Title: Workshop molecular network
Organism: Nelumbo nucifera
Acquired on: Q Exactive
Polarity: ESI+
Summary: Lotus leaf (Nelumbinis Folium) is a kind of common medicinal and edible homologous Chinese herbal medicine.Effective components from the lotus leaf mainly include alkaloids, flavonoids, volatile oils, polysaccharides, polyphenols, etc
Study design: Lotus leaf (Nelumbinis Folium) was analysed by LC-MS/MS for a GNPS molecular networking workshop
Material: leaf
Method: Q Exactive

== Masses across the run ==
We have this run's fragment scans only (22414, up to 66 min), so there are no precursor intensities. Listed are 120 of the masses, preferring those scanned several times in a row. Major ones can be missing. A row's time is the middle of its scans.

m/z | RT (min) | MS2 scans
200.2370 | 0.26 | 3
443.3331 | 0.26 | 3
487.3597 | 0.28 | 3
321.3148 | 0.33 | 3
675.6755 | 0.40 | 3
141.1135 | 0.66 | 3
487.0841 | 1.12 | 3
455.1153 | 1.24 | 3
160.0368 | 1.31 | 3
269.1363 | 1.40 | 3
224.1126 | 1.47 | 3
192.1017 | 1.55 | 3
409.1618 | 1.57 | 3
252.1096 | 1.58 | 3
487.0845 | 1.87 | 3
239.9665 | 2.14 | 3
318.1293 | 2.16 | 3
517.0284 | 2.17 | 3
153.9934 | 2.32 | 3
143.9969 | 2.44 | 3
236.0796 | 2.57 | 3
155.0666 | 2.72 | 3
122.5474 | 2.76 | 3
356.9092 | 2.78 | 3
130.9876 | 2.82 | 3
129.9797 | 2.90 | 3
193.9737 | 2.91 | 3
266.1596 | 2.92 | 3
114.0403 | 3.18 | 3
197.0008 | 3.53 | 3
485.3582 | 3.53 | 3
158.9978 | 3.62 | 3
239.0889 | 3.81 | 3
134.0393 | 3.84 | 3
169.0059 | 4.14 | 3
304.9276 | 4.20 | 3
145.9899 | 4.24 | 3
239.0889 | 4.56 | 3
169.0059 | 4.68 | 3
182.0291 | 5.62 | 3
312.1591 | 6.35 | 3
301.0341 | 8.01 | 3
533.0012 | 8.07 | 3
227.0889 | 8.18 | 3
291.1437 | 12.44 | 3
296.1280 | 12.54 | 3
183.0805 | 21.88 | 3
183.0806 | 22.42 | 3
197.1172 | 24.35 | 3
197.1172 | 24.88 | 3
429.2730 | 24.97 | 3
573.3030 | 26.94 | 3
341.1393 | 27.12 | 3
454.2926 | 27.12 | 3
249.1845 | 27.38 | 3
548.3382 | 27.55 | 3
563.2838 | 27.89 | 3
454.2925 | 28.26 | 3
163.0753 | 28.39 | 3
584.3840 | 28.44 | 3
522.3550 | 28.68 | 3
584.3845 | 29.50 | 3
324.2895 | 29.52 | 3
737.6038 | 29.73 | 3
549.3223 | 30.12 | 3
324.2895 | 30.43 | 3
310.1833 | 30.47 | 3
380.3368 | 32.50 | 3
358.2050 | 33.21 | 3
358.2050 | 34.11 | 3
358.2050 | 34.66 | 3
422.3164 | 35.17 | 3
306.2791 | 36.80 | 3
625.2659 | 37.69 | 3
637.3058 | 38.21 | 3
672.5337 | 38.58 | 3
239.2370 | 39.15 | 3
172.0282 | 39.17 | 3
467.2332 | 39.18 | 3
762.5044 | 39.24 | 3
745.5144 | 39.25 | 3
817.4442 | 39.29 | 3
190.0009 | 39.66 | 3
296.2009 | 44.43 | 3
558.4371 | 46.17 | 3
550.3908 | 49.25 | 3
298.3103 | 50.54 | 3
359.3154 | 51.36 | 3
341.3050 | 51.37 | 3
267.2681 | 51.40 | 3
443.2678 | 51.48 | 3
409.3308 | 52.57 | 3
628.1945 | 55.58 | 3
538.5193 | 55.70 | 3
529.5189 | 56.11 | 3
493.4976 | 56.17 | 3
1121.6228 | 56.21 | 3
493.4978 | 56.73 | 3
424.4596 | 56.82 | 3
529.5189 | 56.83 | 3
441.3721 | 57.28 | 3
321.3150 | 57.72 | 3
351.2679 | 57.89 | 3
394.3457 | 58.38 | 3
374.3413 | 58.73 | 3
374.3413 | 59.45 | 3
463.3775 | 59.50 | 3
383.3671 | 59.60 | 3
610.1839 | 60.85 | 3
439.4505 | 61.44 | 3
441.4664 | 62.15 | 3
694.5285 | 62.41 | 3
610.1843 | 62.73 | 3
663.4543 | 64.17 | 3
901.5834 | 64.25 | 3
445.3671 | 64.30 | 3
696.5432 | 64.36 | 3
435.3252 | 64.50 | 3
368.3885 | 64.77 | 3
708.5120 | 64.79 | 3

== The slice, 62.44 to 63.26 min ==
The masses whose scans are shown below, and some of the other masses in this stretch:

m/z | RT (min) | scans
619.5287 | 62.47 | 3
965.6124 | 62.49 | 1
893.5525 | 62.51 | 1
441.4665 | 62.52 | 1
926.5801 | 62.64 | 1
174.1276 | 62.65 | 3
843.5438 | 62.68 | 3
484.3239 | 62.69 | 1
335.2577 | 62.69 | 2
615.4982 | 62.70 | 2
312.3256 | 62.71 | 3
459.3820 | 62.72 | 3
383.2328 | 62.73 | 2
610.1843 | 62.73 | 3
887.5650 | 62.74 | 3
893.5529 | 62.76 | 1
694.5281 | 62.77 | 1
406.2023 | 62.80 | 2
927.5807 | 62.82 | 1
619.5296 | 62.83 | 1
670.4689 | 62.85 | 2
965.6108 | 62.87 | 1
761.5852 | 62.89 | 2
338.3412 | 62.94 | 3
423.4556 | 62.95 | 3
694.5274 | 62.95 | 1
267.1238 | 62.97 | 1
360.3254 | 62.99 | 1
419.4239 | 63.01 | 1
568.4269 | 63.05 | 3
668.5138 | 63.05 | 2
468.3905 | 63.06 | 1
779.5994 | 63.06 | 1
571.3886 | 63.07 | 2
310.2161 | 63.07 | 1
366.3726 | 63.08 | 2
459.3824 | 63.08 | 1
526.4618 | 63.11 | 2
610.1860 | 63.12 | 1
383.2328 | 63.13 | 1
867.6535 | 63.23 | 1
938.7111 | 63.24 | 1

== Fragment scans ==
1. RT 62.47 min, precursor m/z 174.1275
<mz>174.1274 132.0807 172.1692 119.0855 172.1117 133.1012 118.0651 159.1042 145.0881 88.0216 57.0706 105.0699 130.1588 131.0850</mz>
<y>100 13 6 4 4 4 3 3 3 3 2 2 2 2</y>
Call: Likely formula C12H15N ([M+H]+, ion C12H16N+).
Peaks:
  174.1274 C12H16N+ (precursor)
  159.1042 C11H13N+•
  145.0881 C10H11N+•
  133.1012 C10H13+ (C2H3N lost)
  132.0807 C9H10N+ (C3H6 lost)
  131.0850 C10H11+ (C2H5N lost)
  119.0855 C9H11+ (C3H5N lost)
  118.0651 C8H8N+ (C4H8 lost)
  105.0699 C8H9+ (C4H7N lost)
  57.0706 C4H9+

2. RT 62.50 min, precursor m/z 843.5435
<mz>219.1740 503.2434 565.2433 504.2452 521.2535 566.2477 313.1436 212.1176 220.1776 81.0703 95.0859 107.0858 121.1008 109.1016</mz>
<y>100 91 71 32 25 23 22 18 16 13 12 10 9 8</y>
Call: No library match. No confident formula. Small ions: 109.1016 C8H13+, 107.0858 C8H11+, 95.0859 C7H11+, 81.0703 C6H9+.

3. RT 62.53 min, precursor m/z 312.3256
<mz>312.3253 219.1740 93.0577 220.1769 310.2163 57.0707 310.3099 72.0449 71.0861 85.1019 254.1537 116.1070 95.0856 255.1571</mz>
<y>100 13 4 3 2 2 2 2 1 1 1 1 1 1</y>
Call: Likely formula C20H41NO ([M+H]+, ion C20H42NO+).

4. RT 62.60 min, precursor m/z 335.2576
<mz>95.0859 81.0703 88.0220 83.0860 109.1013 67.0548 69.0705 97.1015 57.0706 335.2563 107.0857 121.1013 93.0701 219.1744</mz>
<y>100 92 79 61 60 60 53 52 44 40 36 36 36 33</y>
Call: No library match. No confident formula. Small ions: 121.1013 C9H13+, 109.1013 C8H13+, 107.0857 C8H11+, 97.1015 C7H13+, 95.0859 C7H11+, 93.0701 C7H9+, 83.0860 C6H11+, 81.0703 C6H9+.

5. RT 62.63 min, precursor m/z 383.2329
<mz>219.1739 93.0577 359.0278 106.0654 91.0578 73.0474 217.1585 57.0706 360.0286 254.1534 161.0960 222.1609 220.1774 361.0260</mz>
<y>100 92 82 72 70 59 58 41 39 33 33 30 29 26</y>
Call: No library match. No confident formula. Small ions: 161.0960 C11H13O+, 106.0654 C7H8N+.

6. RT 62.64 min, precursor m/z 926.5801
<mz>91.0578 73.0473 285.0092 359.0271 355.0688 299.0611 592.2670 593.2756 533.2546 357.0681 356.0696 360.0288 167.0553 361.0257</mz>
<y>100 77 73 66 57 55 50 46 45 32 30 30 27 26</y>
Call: Reads as siloxane background ion.

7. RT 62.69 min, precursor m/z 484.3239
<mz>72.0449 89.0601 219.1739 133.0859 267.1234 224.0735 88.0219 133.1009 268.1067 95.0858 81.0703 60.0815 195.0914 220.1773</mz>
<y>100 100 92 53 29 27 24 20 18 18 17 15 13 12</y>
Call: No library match. No confident formula. Small ions: 133.1009 C10H13+, 133.0859 C6H13O3+, 95.0858 C7H11+, 89.0601 C4H9O2+, 81.0703 C6H9+, 72.0449 C3H6NO+.

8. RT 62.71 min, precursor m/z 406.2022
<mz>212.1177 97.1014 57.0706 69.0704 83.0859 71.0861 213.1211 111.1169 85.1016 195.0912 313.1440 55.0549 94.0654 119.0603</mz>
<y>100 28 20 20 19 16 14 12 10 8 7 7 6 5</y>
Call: Tentative composition C26H24N5+.
Peaks:
  212.1177 C13H14N3+
  195.0912 C13H11N2+
  119.0603 C7H7N2+
  111.1169 C8H15+
  97.1014 C7H13+
  94.0654 C6H8N+
  85.1016 C6H13+
  83.0859 C6H11+
  71.0861 C5H11+
  69.0704 C5H9+
  57.0706 C4H9+
  55.0549 C4H7+

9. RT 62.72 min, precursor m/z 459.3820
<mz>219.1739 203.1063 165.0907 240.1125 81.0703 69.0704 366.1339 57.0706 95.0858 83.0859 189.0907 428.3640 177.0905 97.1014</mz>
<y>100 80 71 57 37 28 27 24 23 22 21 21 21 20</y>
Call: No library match. No confident formula. Small ions: 97.1014 C7H13+, 95.0858 C7H11+, 83.0859 C6H11+, 81.0703 C6H9+.

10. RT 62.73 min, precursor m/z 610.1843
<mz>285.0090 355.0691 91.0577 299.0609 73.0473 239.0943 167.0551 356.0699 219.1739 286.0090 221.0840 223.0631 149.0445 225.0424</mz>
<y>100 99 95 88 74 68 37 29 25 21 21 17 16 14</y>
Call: Reads as siloxane background ion.

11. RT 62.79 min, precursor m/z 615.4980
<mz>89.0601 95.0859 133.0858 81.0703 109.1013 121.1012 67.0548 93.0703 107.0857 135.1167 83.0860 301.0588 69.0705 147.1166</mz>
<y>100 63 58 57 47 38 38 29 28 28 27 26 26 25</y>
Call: Tentative composition C39H67O5+. This spectrum alone may not be enough to confirm it.
Peaks:
  147.1166 C11H15+
  135.1167 C10H15+
  121.1012 C9H13+
  109.1013 C8H13+
  107.0857 C8H11+
  95.0859 C7H11+
  93.0703 C7H9+
  83.0860 C6H11+
  81.0703 C6H9+
  69.0705 C5H9+
  67.0548 C5H7+

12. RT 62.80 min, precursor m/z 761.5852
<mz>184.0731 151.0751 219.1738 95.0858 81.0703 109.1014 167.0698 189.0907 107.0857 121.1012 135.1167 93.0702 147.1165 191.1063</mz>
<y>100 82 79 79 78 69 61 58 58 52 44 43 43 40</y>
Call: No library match. No confident formula. Small ions: 147.1165 C11H15+, 135.1167 C10H15+, 121.1012 C9H13+, 109.1014 C8H13+, 107.0857 C8H11+, 95.0858 C7H11+, 93.0702 C7H9+, 81.0703 C6H9+.

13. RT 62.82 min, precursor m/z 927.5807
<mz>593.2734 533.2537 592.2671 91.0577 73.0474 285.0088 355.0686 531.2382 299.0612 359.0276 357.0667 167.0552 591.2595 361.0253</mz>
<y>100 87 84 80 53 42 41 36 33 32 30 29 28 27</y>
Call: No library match. No confident formula.

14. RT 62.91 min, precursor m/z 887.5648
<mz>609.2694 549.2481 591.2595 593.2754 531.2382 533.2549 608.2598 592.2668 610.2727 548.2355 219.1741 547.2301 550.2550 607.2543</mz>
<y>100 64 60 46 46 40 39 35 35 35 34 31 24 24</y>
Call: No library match. No confident formula.

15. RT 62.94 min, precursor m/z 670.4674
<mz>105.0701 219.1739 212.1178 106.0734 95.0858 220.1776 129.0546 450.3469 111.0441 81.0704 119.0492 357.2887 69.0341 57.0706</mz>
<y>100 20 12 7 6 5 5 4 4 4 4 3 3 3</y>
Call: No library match. No confident formula. Small ions: 129.0546 C6H9O3+, 105.0701 C8H9+, 95.0858 C7H11+.

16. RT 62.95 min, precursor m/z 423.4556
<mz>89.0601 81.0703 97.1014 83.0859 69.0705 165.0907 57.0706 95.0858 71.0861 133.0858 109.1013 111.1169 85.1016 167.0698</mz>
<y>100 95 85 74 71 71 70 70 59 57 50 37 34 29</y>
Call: Likely formula C29H58O ([M+H]+, ion C29H59O+).
Peaks:
  111.1169 C8H15+
  109.1013 C8H13+
  97.1014 C7H13+
  95.0858 C7H11+
  85.1016 C6H13+
  83.0859 C6H11+
  81.0703 C6H9+
  71.0861 C5H11+
  69.0705 C5H9+
  57.0706 C4H9+

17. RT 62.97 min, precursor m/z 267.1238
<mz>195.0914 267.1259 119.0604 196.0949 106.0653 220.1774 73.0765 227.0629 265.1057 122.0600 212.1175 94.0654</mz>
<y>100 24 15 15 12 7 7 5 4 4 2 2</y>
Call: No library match. Ranked ion formulas (unconfirmed): C15H15N4O+, score 0.90. Top candidate: [M+H]+ of C15H14N4O. If C15H15N4O+: fragments: 195.0914 C13H11N2+, 119.0604 C7H7N2+, 106.0653 C7H8N+, 73.0765 C3H9N2+.

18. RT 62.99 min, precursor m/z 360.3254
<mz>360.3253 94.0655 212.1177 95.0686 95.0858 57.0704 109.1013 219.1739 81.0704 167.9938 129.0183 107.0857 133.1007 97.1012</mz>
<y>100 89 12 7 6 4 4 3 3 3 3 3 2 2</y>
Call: Likely formula C24H41NO ([M+H]+, ion C24H42NO+).
Ranked candidates for C24H41NO [M+H]+:
  N-phenyloctadecanamide, CCCCCCCCCCCCCCCCCC(=O)Nc1ccccc1, p=23%
  not listed, p=77%
Peaks:
  360.3253 C24H42NO+ (precursor)
  109.1013 C8H13+
  95.0858 C7H11+
  94.0655 C6H8N+
  57.0704 C4H9+

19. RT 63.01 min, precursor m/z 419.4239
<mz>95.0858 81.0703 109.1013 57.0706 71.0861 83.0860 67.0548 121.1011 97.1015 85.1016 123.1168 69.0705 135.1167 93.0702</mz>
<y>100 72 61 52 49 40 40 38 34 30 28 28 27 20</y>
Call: Ion formula C29H55O+; adduct and structure open.
Peaks:
  135.1167 C10H15+
  123.1168 C9H15+
  121.1011 C9H13+
  109.1013 C8H13+
  97.1015 C7H13+
  95.0858 C7H11+
  93.0702 C7H9+
  85.1016 C6H13+
  83.0860 C6H11+
  81.0703 C6H9+
  71.0861 C5H11+
  69.0705 C5H9+
  67.0548 C5H7+
  57.0706 C4H9+

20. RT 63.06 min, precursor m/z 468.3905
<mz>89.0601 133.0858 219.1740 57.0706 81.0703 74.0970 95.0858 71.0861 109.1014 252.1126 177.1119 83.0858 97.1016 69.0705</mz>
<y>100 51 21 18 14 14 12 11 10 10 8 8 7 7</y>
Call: Likely formula C24H50O7 ([M+NH4]+, ion C24H54NO7+). Likely class: Organooxygen compounds.
Ranked candidates for C24H50O7 [M+NH4]+:
  Hexaethylene glycol monododecyl ether, CCCCCCCCCCCCOCCOCCOCCOCCOCCOCCO, p=31%
  not listed, p=69%
Peaks:
  219.1740 C15H23O+
  109.1014 C8H13+
  97.1016 C7H13+
  95.0858 C7H11+
  83.0858 C6H11+
  81.0703 C6H9+
  71.0861 C5H11+
  69.0705 C5H9+
  57.0706 C4H9+

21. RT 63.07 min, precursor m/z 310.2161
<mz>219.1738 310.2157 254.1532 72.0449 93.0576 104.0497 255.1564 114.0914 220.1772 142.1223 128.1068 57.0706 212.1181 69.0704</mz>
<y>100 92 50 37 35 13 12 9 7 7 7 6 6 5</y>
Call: Ion formula C21H28NO+; adduct and structure open.
Peaks:
  310.2157 C21H28NO+ (precursor)
  219.1738 C15H23O+ (C6H5N lost)
  142.1223 C8H16NO+
  128.1068 C7H14NO+
  114.0914 C6H12NO+
  104.0497 C7H6N+
  93.0576 C6H7N+•
  72.0449 C3H6NO+
  69.0704 C5H9+
  57.0706 C4H9+

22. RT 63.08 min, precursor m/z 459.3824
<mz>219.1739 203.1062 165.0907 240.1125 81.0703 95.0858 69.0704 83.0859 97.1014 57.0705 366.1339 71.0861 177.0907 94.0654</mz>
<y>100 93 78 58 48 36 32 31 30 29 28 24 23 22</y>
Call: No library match. No confident formula. Small ions: 97.1014 C7H13+, 95.0858 C7H11+, 94.0654 C6H8N+, 83.0859 C6H11+, 81.0703 C6H9+, 71.0861 C5H11+, 69.0704 C5H9+.

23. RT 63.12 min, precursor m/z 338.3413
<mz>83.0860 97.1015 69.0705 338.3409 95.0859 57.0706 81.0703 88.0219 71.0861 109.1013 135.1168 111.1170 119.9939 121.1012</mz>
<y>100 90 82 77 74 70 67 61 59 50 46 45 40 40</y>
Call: Likely formula C22H43NO ([M+H]+, ion C22H44NO+). Likely class: Fatty Acyls.
Peaks:
  338.3409 C22H44NO+ (precursor)
  135.1168 C10H15+
  121.1012 C9H13+
  111.1170 C8H15+
  109.1013 C8H13+
  97.1015 C7H13+
  95.0859 C7H11+
  83.0860 C6H11+
  81.0703 C6H9+
  71.0861 C5H11+
  69.0705 C5H9+
  57.0706 C4H9+

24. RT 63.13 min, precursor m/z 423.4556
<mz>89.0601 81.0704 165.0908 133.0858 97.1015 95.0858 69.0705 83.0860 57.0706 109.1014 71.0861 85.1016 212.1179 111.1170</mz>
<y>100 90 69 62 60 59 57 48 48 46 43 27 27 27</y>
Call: Likely formula C29H58O ([M+H]+, ion C29H59O+).
Peaks:
  111.1170 C8H15+
  109.1014 C8H13+
  97.1015 C7H13+
  95.0858 C7H11+
  85.1016 C6H13+
  83.0860 C6H11+
  81.0704 C6H9+
  71.0861 C5H11+
  69.0705 C5H9+
  57.0706 C4H9+

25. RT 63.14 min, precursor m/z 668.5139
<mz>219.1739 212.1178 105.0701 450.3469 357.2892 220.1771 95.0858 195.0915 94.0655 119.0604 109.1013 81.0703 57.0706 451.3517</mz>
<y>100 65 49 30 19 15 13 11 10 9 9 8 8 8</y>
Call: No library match. No confident formula. Small ions: 119.0604 C7H7N2+, 109.1013 C8H13+, 105.0701 C8H9+, 95.0858 C7H11+, 94.0655 C6H8N+, 81.0703 C6H9+.

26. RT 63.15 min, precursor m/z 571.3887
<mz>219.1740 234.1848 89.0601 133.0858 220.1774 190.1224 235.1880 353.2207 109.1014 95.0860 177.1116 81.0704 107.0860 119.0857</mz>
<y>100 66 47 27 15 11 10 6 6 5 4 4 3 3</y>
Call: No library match. No confident formula. Small ions: 133.0858 C6H13O3+, 109.1014 C8H13+, 95.0860 C7H11+, 89.0601 C4H9O2+.

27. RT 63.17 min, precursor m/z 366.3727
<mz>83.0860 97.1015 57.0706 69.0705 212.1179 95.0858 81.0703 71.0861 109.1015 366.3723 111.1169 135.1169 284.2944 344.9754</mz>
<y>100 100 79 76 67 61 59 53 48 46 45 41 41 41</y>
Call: Likely formula C24H47NO ([M+H]+, ion C24H48NO+). Likely class: Fatty Acyls.
Peaks:
  366.3723 C24H48NO+ (precursor)
  284.2944 C18H38NO+ (C6H10 lost)
  135.1169 C10H15+
  111.1169 C8H15+
  109.1015 C8H13+
  97.1015 C7H13+
  95.0858 C7H11+
  83.0860 C6H11+
  81.0703 C6H9+
  71.0861 C5H11+
  69.0705 C5H9+
  57.0706 C4H9+

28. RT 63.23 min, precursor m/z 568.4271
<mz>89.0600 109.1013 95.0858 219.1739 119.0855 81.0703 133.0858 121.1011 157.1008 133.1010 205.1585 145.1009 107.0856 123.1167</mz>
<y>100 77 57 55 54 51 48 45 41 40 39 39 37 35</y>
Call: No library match. No confident formula. Small ions: 145.1009 C11H13+, 133.1010 C10H13+, 133.0858 C6H13O3+, 123.1167 C9H15+, 121.1011 C9H13+, 119.0855 C9H11+, 109.1013 C8H13+, 107.0856 C8H11+, 95.0858 C7H11+, 89.0600 C4H9O2+, 81.0703 C6H9+.

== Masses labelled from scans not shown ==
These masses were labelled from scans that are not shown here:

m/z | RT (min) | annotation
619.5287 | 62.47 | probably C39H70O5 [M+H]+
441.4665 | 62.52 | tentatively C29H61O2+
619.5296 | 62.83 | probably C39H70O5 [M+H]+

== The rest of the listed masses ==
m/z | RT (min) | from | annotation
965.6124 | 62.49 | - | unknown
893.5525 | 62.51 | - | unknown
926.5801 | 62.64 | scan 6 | probably a siloxane background ion
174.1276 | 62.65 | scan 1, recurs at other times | probably C12H15N [M+H]+ (perhaps background, or a peak's tail)
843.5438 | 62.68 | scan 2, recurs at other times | unknown (perhaps background, or a peak's tail)
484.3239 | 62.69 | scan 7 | unknown
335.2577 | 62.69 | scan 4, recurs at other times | unknown (perhaps background, or a peak's tail)
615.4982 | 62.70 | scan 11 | tentatively C39H67O5+
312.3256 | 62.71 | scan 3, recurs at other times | probably C20H41NO [M+H]+ (perhaps background, or a peak's tail)
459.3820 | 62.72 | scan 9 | unknown
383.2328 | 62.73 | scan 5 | unknown
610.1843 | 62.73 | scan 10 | probably a siloxane background ion
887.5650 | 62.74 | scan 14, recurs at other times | unknown (perhaps background, or a peak's tail)
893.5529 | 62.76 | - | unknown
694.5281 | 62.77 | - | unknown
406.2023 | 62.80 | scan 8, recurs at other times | tentatively C26H24N5+ (perhaps background, or a peak's tail)
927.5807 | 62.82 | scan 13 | unknown
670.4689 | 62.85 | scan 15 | unknown
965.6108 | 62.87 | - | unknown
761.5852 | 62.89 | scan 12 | unknown
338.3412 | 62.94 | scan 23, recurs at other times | probably C22H43NO [M+H]+ (perhaps background, or a peak's tail)
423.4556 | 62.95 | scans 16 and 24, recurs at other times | probably C29H58O [M+H]+ (perhaps background, or a peak's tail)
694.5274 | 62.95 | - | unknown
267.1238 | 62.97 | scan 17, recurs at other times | unknown (perhaps background, or a peak's tail)
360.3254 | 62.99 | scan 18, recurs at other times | probably C24H41NO [M+H]+ (perhaps background, or a peak's tail)
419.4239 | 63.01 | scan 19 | C29H55O+
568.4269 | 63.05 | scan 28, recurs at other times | unknown (perhaps background, or a peak's tail)
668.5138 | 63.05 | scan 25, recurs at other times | unknown (perhaps background, or a peak's tail)
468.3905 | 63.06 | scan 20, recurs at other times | probably C24H50O7 [M+NH4]+ (perhaps background, or a peak's tail)
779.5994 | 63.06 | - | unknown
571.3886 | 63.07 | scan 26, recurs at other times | unknown (perhaps background, or a peak's tail)
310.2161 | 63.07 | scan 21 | C21H28NO+
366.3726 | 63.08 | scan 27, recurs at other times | probably C24H47NO [M+H]+ (perhaps background, or a peak's tail)
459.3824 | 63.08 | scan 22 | unknown
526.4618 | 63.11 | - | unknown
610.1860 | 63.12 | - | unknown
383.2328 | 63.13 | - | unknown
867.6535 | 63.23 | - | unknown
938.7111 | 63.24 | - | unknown